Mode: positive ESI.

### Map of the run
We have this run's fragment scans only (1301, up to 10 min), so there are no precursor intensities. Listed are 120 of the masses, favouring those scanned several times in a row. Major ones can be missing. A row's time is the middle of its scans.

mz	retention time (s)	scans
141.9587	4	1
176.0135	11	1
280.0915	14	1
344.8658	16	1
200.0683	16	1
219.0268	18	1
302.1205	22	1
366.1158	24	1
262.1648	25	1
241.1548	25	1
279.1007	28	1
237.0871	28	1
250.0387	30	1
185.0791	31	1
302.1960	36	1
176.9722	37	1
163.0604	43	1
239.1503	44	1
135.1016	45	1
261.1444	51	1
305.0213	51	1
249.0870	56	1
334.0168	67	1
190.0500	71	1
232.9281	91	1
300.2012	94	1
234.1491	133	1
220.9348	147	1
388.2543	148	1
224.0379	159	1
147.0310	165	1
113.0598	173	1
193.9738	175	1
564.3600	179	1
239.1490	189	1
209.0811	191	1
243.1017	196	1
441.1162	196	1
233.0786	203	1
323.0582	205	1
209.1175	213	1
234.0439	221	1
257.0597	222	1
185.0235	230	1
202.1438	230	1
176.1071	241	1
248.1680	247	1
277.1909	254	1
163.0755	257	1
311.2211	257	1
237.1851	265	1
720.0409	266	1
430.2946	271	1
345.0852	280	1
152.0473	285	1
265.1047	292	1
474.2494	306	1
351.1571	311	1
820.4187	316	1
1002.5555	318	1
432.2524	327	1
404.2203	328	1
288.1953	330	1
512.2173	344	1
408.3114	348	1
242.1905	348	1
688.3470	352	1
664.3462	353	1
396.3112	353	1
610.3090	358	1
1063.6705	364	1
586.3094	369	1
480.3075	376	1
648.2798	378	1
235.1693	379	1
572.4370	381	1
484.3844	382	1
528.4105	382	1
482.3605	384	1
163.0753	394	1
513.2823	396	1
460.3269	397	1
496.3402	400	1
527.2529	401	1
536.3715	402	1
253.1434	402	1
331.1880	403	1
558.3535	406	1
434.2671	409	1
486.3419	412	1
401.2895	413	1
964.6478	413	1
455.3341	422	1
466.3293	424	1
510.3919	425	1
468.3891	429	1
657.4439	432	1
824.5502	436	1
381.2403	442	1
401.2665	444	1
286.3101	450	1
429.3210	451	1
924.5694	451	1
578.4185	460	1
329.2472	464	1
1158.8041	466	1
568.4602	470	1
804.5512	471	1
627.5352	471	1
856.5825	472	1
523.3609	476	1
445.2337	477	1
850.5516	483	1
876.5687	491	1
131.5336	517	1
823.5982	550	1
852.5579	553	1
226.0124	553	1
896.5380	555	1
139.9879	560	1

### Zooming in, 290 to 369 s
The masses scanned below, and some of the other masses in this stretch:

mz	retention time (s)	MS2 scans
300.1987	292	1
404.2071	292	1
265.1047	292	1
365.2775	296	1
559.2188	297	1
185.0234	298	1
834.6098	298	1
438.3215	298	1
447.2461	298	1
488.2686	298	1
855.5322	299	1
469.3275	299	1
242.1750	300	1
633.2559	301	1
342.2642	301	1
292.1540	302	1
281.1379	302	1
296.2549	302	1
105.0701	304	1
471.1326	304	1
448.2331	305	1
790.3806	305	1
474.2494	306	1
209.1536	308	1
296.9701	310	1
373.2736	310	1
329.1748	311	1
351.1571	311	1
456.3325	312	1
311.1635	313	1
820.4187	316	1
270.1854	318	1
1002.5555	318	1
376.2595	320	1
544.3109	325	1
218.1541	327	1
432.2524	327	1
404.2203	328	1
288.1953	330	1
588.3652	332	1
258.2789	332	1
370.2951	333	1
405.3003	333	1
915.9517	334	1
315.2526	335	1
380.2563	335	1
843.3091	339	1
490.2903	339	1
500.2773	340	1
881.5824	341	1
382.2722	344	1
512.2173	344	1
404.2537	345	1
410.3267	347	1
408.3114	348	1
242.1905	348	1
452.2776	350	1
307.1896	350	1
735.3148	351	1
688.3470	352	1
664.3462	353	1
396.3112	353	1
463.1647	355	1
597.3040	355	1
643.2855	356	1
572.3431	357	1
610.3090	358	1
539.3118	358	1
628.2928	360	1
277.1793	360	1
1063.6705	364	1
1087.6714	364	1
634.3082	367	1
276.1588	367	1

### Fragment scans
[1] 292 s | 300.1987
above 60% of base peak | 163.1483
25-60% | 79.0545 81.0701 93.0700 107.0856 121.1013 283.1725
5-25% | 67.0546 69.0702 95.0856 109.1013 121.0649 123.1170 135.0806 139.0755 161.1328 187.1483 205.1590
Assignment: The ion is C16H30NO2S+.
Assigned peaks: 67.0546 C5H7+; 69.0702 C5H9+; 79.0545 C6H7+; 81.0701 C6H9+; 93.0700 C7H9+; 95.0856 C7H11+; 107.0856 C8H11+; 109.1013 C8H13+; 121.0649 C8H9O+; 121.1013 C9H13+; 123.1170 C9H15+; 135.0806 C9H11O+; 139.0755 C8H11O2+; 161.1328 C12H17+; 163.1483 C12H19+; 187.1483 C14H19+; 205.1590 C14H21O+; 283.1725 C16H27O2S+ loss of NH3

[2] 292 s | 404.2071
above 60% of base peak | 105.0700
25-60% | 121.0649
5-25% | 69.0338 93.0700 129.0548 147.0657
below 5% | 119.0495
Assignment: Likely formula C22H26O6 ([M+NH4]+, ion C22H30NO6+).
Assigned peaks: 69.0338 C4H5O+; 93.0700 C7H9+; 105.0700 C8H9+; 121.0649 C8H9O+; 129.0548 C6H9O3+; 147.0657 C6H11O4+
Ranked candidates for C22H26O6 [M+NH4]+: Cc1ccc(C2OC3COC(c4ccc(C)cc4)OC3C(C(O)CO)O2)cc1 (0.47); Cc1ccc(C2OCC(C(O)C(O)C3COC(c4ccc(C)cc4)O3)O2)cc1 (0.09); Cc1ccccc1C1OC2COC(c3ccccc3C)OC2C(C(O)CO)O1 (0.04); Cc1ccc(C2OCC(C3OC(c4ccc(C)cc4)OC3C(O)CO)O2)cc1 (0.03); none of these (0.37)

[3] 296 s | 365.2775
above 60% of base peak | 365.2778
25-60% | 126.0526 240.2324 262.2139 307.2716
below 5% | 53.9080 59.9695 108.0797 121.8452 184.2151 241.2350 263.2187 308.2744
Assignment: Lauramidopropyl betaine, CCCCCCCCCCCC(=O)NCCC[N+](C)(C)CC(=O)[O-] or a close isomer (C19H38N2O3, [M+Na]+). Likely class: Carboxylic acids and derivatives.
Assigned peaks: 126.0526 C4H9NNaO2+; 240.2324 C15H30NO+; 262.2139 C15H29NNaO+; 307.2716 C17H36N2NaO+ loss of C2H2O2; 365.2778 precursor

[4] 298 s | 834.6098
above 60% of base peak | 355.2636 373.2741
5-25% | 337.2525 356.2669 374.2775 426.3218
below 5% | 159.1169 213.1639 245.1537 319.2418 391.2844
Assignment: The ion is C48H84NO10+.
Assigned peaks: 245.1537 C16H21O2+; 319.2418 C24H31+; 337.2525 C24H33O+; 355.2636 C24H35O2+; 373.2741 C24H37O3+; 426.3218 C24H44NO5+

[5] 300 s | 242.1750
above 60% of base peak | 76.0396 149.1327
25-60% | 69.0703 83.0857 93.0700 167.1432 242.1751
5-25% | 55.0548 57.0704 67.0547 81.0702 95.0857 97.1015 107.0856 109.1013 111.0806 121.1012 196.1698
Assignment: The ion is C13H24NO3+.
Assigned peaks: 55.0548 C4H7+; 57.0704 C4H9+; 67.0547 C5H7+; 69.0703 C5H9+; 76.0396 C2H6NO2+; 81.0702 C6H9+; 83.0857 C6H11+; 93.0700 C7H9+; 95.0857 C7H11+; 97.1015 C7H13+; 107.0856 C8H11+; 109.1013 C8H13+; 111.0806 C7H11O+; 121.1012 C9H13+; 149.1327 C11H17+ loss of C2H7NO3; 167.1432 C11H19O+ loss of C2H5NO2; 196.1698 C12H22NO+ loss of CH2O2; 242.1751 precursor

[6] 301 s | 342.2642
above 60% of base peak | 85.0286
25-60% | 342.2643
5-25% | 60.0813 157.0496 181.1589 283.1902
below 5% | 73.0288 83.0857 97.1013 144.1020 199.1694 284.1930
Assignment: acylcarnitine; CAR 12:1; C19H35NO4; [M+H]+. The chain is known only by its carbons and double bonds.
Assigned peaks: 60.0813 C3H10N+; 85.0286 C4H5O2+; 157.0496 C7H9O4+; 181.1589 C12H21O+; 283.1902 C16H27O4+ loss of C3H9N; 342.2643 precursor

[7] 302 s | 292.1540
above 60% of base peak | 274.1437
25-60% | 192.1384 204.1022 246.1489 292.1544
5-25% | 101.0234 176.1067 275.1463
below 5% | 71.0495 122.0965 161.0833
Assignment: Likely formula C16H21NO4 ([M+H]+, ion C16H22NO4+).
Assigned peaks: 101.0234 C4H5O3+; 122.0965 C8H12N+; 176.1067 C11H14NO+; 192.1384 C12H18NO+; 204.1022 C12H14NO2+ loss of C4H8O2; 246.1489 C15H20NO2+ loss of CH2O2; 274.1437 C16H20NO3+ loss of H2O; 292.1544 precursor

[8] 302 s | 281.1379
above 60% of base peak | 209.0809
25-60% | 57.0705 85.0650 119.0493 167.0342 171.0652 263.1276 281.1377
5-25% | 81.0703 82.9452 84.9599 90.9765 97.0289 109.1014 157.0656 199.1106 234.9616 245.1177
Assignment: The ion is C15H21O5+.
Assigned peaks: 57.0705 C4H9+; 81.0703 C6H9+; 85.0650 C5H9O+; 97.0289 C5H5O2+; 109.1014 C8H13+; 119.0493 C8H7O+; 167.0342 C8H7O4+; 171.0652 C8H11O4+; 209.0809 C11H13O4+ loss of C4H8O; 245.1177 C15H17O3+ loss of 2 H2O; 263.1276 C15H19O4+ loss of H2O; 281.1377 precursor

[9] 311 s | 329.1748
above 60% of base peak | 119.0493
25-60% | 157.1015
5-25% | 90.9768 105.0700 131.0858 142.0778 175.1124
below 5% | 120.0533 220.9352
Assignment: Best ion formula, uncertain: C20H25O4+.
Assigned peaks: 105.0700 C8H9+; 119.0493 C8H7O+; 131.0858 C10H11+; 157.1015 C12H13+; 175.1124 C12H15O+

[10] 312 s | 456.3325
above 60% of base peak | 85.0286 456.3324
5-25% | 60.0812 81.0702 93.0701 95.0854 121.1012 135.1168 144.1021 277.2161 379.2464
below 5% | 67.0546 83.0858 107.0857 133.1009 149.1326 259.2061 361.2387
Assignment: [M+H]+ of CAR 18:2;O2, C25H45NO6 (rule-based lipid annotation). Only the carbons, unsaturation and extra oxygens of the chain are known.
Assigned peaks: 60.0812 C3H10N+; 67.0546 C5H7+; 81.0702 C6H9+; 83.0858 C6H11+; 85.0286 C4H5O2+; 93.0701 C7H9+; 95.0854 C7H11+; 107.0857 C8H11+; 121.1012 C9H13+; 133.1009 C10H13+; 135.1168 C10H15+; 144.1021 C7H14NO2+; 149.1326 C11H17+; 277.2161 C18H29O2+; 361.2387 C22H33O4+; 456.3324 precursor

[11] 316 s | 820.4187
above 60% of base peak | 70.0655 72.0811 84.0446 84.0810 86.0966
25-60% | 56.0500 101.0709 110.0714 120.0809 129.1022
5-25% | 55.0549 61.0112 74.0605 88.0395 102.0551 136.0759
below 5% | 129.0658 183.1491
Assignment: Small ions: 136.0759 C8H10NO+, 129.1022 C6H13N2O+, 120.0809 C8H10N+, 110.0714 C5H8N3+, 102.0551 C4H8NO2+, 101.0709 C4H9N2O+, 88.0395 C3H6NO2+, 86.0966 C5H12N+, 84.0810 C5H10N+, 84.0446 C4H6NO+, 74.0605 C3H8NO+, 72.0811 C4H10N+, 70.0655 C4H8N+, 56.0500 C3H6N+, 55.0549 C4H7+.

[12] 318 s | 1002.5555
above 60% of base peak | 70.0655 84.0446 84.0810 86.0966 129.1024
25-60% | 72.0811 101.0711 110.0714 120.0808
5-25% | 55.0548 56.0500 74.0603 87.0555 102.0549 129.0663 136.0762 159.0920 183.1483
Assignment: Small ions: 159.0920 C10H11N2+, 136.0762 C8H10NO+, 129.1024 C6H13N2O+, 129.0663 C5H9N2O2+, 120.0808 C8H10N+, 110.0714 C5H8N3+, 102.0549 C4H8NO2+, 101.0711 C4H9N2O+, 87.0555 C3H7N2O+, 86.0966 C5H12N+, 84.0810 C5H10N+, 84.0446 C4H6NO+, 74.0603 C3H8NO+, 72.0811 C4H10N+, 70.0655 C4H8N+, 56.0500 C3H6N+, 55.0548 C4H7+.

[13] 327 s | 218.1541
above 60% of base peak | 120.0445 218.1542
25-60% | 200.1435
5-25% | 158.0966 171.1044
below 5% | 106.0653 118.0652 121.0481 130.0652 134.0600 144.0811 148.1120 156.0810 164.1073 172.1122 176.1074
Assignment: The ion is C14H20NO+.
Assigned peaks: 120.0445 C7H6NO+ loss of C7H14; 130.0652 C9H8N+ loss of C5H12O; 148.1120 C10H14N+ loss of C4H6O; 158.0966 C11H12N+ loss of C3H8O; 200.1435 C14H18N+ loss of H2O; 218.1542 precursor

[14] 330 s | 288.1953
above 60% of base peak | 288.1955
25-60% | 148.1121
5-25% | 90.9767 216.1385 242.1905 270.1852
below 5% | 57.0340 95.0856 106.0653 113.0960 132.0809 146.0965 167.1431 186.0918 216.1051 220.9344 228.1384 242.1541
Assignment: Precursor ion composition C18H26NO2+; no structure assigned.
Assigned peaks: 57.0340 C3H5O+; 95.0856 C7H11+; 106.0653 C7H8N+; 113.0960 C7H13O+; 132.0809 C9H10N+; 146.0965 C10H12N+; 148.1121 C10H14N+; 167.1431 C11H19O+; 186.0918 C12H12NO+; 216.1385 C14H18NO+ loss of C4H8O; 228.1384 C15H18NO+ loss of C3H8O; 242.1541 C16H20NO+ loss of C2H6O; 242.1905 C17H24N+ loss of CH2O2; 270.1852 C18H24NO+ loss of H2O; 288.1955 precursor

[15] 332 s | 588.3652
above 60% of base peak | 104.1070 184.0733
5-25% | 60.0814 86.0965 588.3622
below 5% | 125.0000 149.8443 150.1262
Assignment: [M+H]+ of PC 22:3, C30H54NO8P.
Assigned peaks: 60.0814 C3H10N+; 86.0965 C5H12N+; 104.1070 C5H14NO+; 125.0000 C2H6O4P+; 184.0733 C5H15NO4P+; 588.3622 precursor

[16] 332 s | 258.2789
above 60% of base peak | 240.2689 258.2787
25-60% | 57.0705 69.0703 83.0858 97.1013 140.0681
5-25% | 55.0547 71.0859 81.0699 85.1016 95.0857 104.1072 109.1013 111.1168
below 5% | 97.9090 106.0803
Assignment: Likely formula C16H35NO ([M+H]+, ion C16H36NO+).
Assigned peaks: 55.0547 C4H7+; 57.0705 C4H9+; 69.0703 C5H9+; 71.0859 C5H11+; 81.0699 C6H9+; 83.0858 C6H11+; 85.1016 C6H13+; 95.0857 C7H11+; 97.1013 C7H13+; 104.1072 C5H14NO+; 109.1013 C8H13+; 111.1168 C8H15+; 240.2689 C16H34N+ loss of H2O; 258.2787 precursor
Ranked candidates for C16H35NO [M+H]+: 1-aminohexadecan-2-ol, CCCCCCCCCCCCCCC(O)CN (0.13); CCCCCCCCCCCCC(O)CCCN (in silico) (0.03); none of these (0.84)

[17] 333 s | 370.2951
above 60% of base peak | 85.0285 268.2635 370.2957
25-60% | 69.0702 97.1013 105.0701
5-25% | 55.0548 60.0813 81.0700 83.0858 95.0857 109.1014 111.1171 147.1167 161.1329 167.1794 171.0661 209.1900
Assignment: The ion is C21H40NO4+.
Assigned peaks: 55.0548 C4H7+; 60.0813 C3H10N+; 69.0702 C5H9+; 81.0700 C6H9+; 83.0858 C6H11+; 85.0285 C4H5O2+; 95.0857 C7H11+; 97.1013 C7H13+; 105.0701 C8H9+; 109.1014 C8H13+; 111.1171 C8H15+; 147.1167 C11H15+; 161.1329 C12H17+; 167.1794 C12H23+; 171.0661 C8H11O4+; 209.1900 C14H25O+; 268.2635 C17H34NO+; 370.2957 precursor

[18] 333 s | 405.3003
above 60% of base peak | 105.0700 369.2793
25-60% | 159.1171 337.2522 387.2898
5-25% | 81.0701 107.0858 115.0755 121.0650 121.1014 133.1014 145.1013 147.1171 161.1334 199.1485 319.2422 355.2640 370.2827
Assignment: Level 3: C25H40O4 | [M+H]+ | COC(=O)CCC(C)C1CCC2C3CC(=O)C4CC(O)CCC4(C)C3CCC12C or isomer.
Assigned peaks: 81.0701 C6H9+; 105.0700 C8H9+; 107.0858 C8H11+; 115.0755 C6H11O2+; 121.1014 C9H13+; 133.1014 C10H13+; 145.1013 C11H13+; 147.1171 C11H15+; 159.1171 C12H15+; 161.1334 C12H17+; 199.1485 C15H19+; 319.2422 C24H31+; 337.2522 C24H33O+; 355.2640 C24H35O2+; 369.2793 C25H37O2+ loss of 2 H2O; 387.2898 C25H39O3+ loss of H2O

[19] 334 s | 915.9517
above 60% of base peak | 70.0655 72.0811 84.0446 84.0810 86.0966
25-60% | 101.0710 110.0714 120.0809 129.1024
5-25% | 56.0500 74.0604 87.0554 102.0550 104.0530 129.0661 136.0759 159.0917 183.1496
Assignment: Small ions: 159.0917 C10H11N2+, 136.0759 C8H10NO+, 129.1024 C6H13N2O+, 129.0661 C5H9N2O2+, 120.0809 C8H10N+, 110.0714 C5H8N3+, 102.0550 C4H8NO2+, 101.0710 C4H9N2O+, 87.0554 C3H7N2O+, 86.0966 C5H12N+, 84.0810 C5H10N+, 84.0446 C4H6NO+, 74.0604 C3H8NO+, 72.0811 C4H10N+, 70.0655 C4H8N+, 56.0500 C3H6N+.

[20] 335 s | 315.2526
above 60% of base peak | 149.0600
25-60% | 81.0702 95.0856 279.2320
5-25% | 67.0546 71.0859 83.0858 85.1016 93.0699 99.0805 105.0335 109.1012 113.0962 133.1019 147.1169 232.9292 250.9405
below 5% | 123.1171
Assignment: C18H34O4, [M+H]+: FA 18:1;O2 or an isomer (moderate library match). Only the carbons, unsaturation and extra oxygens of the chain are known.
Assigned peaks: 67.0546 C5H7+; 71.0859 C5H11+; 81.0702 C6H9+; 83.0858 C6H11+; 85.1016 C6H13+; 93.0699 C7H9+; 95.0856 C7H11+; 99.0805 C6H11O+; 105.0335 C7H5O+; 109.1012 C8H13+; 113.0962 C7H13O+; 123.1171 C9H15+; 133.1019 C10H13+; 147.1169 C11H15+; 279.2320 C18H31O2+ loss of 2 H2O

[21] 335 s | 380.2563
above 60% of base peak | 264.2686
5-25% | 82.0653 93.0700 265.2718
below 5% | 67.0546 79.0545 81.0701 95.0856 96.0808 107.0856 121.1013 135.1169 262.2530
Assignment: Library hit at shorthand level: SPBP 18:1;O2 | C18H38NO5P | [M+H]+.
Assigned peaks: 67.0546 C5H7+; 79.0545 C6H7+; 81.0701 C6H9+; 82.0653 C5H8N+; 93.0700 C7H9+; 95.0856 C7H11+; 96.0808 C6H10N+; 107.0856 C8H11+; 121.1013 C9H13+; 135.1169 C10H15+

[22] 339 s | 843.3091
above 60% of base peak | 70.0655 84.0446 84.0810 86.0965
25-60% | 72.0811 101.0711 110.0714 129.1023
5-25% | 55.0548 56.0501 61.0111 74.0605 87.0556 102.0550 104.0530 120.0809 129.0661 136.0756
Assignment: Small ions: 136.0756 C8H10NO+, 129.1023 C6H13N2O+, 129.0661 C5H9N2O2+, 120.0809 C8H10N+, 110.0714 C5H8N3+, 102.0550 C4H8NO2+, 101.0711 C4H9N2O+, 87.0556 C3H7N2O+, 86.0965 C5H12N+, 84.0810 C5H10N+, 84.0446 C4H6NO+, 74.0605 C3H8NO+, 72.0811 C4H10N+, 70.0655 C4H8N+, 56.0501 C3H6N+, 55.0548 C4H7+.

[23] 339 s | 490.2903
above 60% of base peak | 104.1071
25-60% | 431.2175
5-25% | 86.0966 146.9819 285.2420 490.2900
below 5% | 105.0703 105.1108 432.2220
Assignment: Lipid LPC 14:0 (C22H46NO7P, [M+Na]+), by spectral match.
Assigned peaks: 86.0966 C5H12N+; 104.1071 C5H14NO+; 146.9819 C2H5NaO4P+; 285.2420 C17H33O3+; 431.2175 C19H37NaO7P+ loss of C3H9N; 490.2900 precursor

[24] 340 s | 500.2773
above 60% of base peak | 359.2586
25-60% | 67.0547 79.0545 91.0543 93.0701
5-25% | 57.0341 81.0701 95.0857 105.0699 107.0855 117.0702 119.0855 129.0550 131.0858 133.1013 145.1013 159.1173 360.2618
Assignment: [M+H]+ of LPE 20:5, C25H42NO7P (rule-based lipid annotation).
Assigned peaks: 57.0341 C3H5O+; 67.0547 C5H7+; 79.0545 C6H7+; 81.0701 C6H9+; 91.0543 C7H7+; 93.0701 C7H9+; 95.0857 C7H11+; 105.0699 C8H9+; 107.0855 C8H11+; 117.0702 C9H9+; 119.0855 C9H11+; 129.0550 C6H9O3+; 131.0858 C10H11+; 133.1013 C10H13+; 145.1013 C11H13+; 159.1173 C12H15+; 359.2586 C23H35O3+

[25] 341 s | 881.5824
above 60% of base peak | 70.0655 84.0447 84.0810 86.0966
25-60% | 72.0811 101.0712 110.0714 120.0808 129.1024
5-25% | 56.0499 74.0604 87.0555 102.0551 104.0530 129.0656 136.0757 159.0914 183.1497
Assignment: Small ions: 159.0914 C10H11N2+, 136.0757 C8H10NO+, 129.1024 C6H13N2O+, 129.0656 C5H9N2O2+, 120.0808 C8H10N+, 110.0714 C5H8N3+, 102.0551 C4H8NO2+, 101.0712 C4H9N2O+, 87.0555 C3H7N2O+, 86.0966 C5H12N+, 84.0810 C5H10N+, 84.0447 C4H6NO+, 74.0604 C3H8NO+, 72.0811 C4H10N+, 70.0655 C4H8N+, 56.0499 C3H6N+.

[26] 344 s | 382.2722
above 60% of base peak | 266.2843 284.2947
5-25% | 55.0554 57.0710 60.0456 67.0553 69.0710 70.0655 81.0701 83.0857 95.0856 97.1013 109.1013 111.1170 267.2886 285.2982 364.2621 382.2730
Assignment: [M+H]+ of C18H40NO5P. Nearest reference: SPBP 18:0;O2; the fit is partial.
Assigned peaks: 81.0701 C6H9+; 95.0856 C7H11+; 111.1170 C8H15+; 284.2947 C18H38NO+ loss of H3PO4; 364.2621 C18H39NO4P+ loss of H2O; 382.2730 precursor

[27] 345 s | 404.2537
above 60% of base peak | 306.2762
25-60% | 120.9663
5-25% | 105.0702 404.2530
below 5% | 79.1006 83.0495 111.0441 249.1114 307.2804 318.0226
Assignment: Elutes with scan 26, and together they fit one molecule, C18H40NO5P, as [M+H]+ there and [M+Na]+ here. [M+Na]+ of SPBP 18:0;O2, C18H40NO5P.
Assigned peaks: 83.0495 C5H7O+; 105.0702 C8H9+; 111.0441 C6H7O2+; 306.2762 C18H37NNaO+ loss of H3PO4; 404.2530 precursor

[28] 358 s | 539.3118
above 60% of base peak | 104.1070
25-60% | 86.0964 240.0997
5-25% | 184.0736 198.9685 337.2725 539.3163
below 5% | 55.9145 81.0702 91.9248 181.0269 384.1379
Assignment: Small ions: 104.1070 C5H14NO+, 86.0964 C5H12N+.

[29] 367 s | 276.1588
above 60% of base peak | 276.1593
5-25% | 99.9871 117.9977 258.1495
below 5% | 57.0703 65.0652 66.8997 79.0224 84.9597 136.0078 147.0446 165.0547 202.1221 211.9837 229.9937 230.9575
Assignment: Neutral losses: H2O to 258.1495. Small ions: 57.0703 C4H9+.

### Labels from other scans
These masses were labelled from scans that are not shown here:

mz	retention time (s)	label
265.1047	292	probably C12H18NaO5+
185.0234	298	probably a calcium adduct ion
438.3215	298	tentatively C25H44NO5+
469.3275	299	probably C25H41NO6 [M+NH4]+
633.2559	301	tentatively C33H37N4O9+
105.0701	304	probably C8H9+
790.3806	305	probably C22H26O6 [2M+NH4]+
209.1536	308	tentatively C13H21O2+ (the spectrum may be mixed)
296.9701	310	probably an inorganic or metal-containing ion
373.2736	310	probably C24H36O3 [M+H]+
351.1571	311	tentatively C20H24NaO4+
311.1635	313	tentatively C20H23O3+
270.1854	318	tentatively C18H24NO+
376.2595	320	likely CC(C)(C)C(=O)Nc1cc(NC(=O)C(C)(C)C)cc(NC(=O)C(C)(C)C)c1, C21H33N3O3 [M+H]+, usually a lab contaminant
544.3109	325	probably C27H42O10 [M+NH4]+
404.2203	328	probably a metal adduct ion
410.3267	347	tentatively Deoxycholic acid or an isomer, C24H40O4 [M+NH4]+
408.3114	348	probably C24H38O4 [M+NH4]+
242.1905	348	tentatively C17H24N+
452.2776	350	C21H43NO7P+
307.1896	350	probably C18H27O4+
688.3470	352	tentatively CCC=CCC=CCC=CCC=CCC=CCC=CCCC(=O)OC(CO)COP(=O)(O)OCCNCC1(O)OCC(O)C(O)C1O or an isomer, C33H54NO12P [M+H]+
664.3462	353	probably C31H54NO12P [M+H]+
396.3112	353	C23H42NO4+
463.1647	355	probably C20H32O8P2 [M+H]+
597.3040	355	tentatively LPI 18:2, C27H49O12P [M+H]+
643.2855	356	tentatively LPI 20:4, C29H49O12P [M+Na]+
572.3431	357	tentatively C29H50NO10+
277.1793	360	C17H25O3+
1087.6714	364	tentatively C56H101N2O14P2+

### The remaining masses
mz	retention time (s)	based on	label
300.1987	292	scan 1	C16H30NO2S+
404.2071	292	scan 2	probably C22H26O6 [M+NH4]+
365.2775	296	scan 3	Lauramidopropyl betaine or an isomer, C19H38N2O3 [M+Na]+, usually a lab contaminant
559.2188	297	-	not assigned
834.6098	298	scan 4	C48H84NO10+
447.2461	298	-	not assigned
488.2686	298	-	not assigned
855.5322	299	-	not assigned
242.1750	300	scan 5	C13H24NO3+
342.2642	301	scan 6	CAR 12:1, C19H35NO4 [M+H]+
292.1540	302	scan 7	probably C16H21NO4 [M+H]+
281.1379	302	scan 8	C15H21O5+
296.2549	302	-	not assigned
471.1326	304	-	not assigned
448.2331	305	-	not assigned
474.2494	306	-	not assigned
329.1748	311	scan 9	tentatively C20H25O4+
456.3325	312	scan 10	CAR 18:2;O2, C25H45NO6 [M+H]+
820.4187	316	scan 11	not assigned
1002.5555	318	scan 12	not assigned
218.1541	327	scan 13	C14H20NO+
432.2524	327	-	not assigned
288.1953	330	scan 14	C18H26NO2+
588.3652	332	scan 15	PC 22:3, C30H54NO8P [M+H]+
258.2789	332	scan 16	probably C16H35NO [M+H]+
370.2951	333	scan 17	C21H40NO4+
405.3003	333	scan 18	tentatively COC(=O)CCC(C)C1CCC2C3CC(=O)C4CC(O)CCC4(C)C3CCC12C or an isomer, C25H40O4 [M+H]+
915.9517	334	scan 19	not assigned
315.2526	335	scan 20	tentatively FA 18:1;O2 or an isomer, C18H34O4 [M+H]+
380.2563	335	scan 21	putatively SPBP 18:1;O2, C18H38NO5P [M+H]+
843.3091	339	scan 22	not assigned
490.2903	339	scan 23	putatively LPC 14:0, C22H46NO7P [M+Na]+
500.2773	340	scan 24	LPE 20:5, C25H42NO7P [M+H]+
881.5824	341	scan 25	not assigned
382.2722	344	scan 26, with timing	probably [M+H]+ of the molecule that gives 404.2537 (SPBP 18:0;O2)
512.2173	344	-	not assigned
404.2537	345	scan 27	SPBP 18:0;O2, C18H40NO5P [M+Na]+
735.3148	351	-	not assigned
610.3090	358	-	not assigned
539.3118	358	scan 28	not assigned
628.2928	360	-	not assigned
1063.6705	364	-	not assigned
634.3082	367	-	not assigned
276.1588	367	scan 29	not assigned

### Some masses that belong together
- At 345 s, 2 masses probably come from one molecule, SPBP 18:0;O2 (C18H40NO5P): 404.2537 [M+Na]+ and 382.2722 [M+H]+.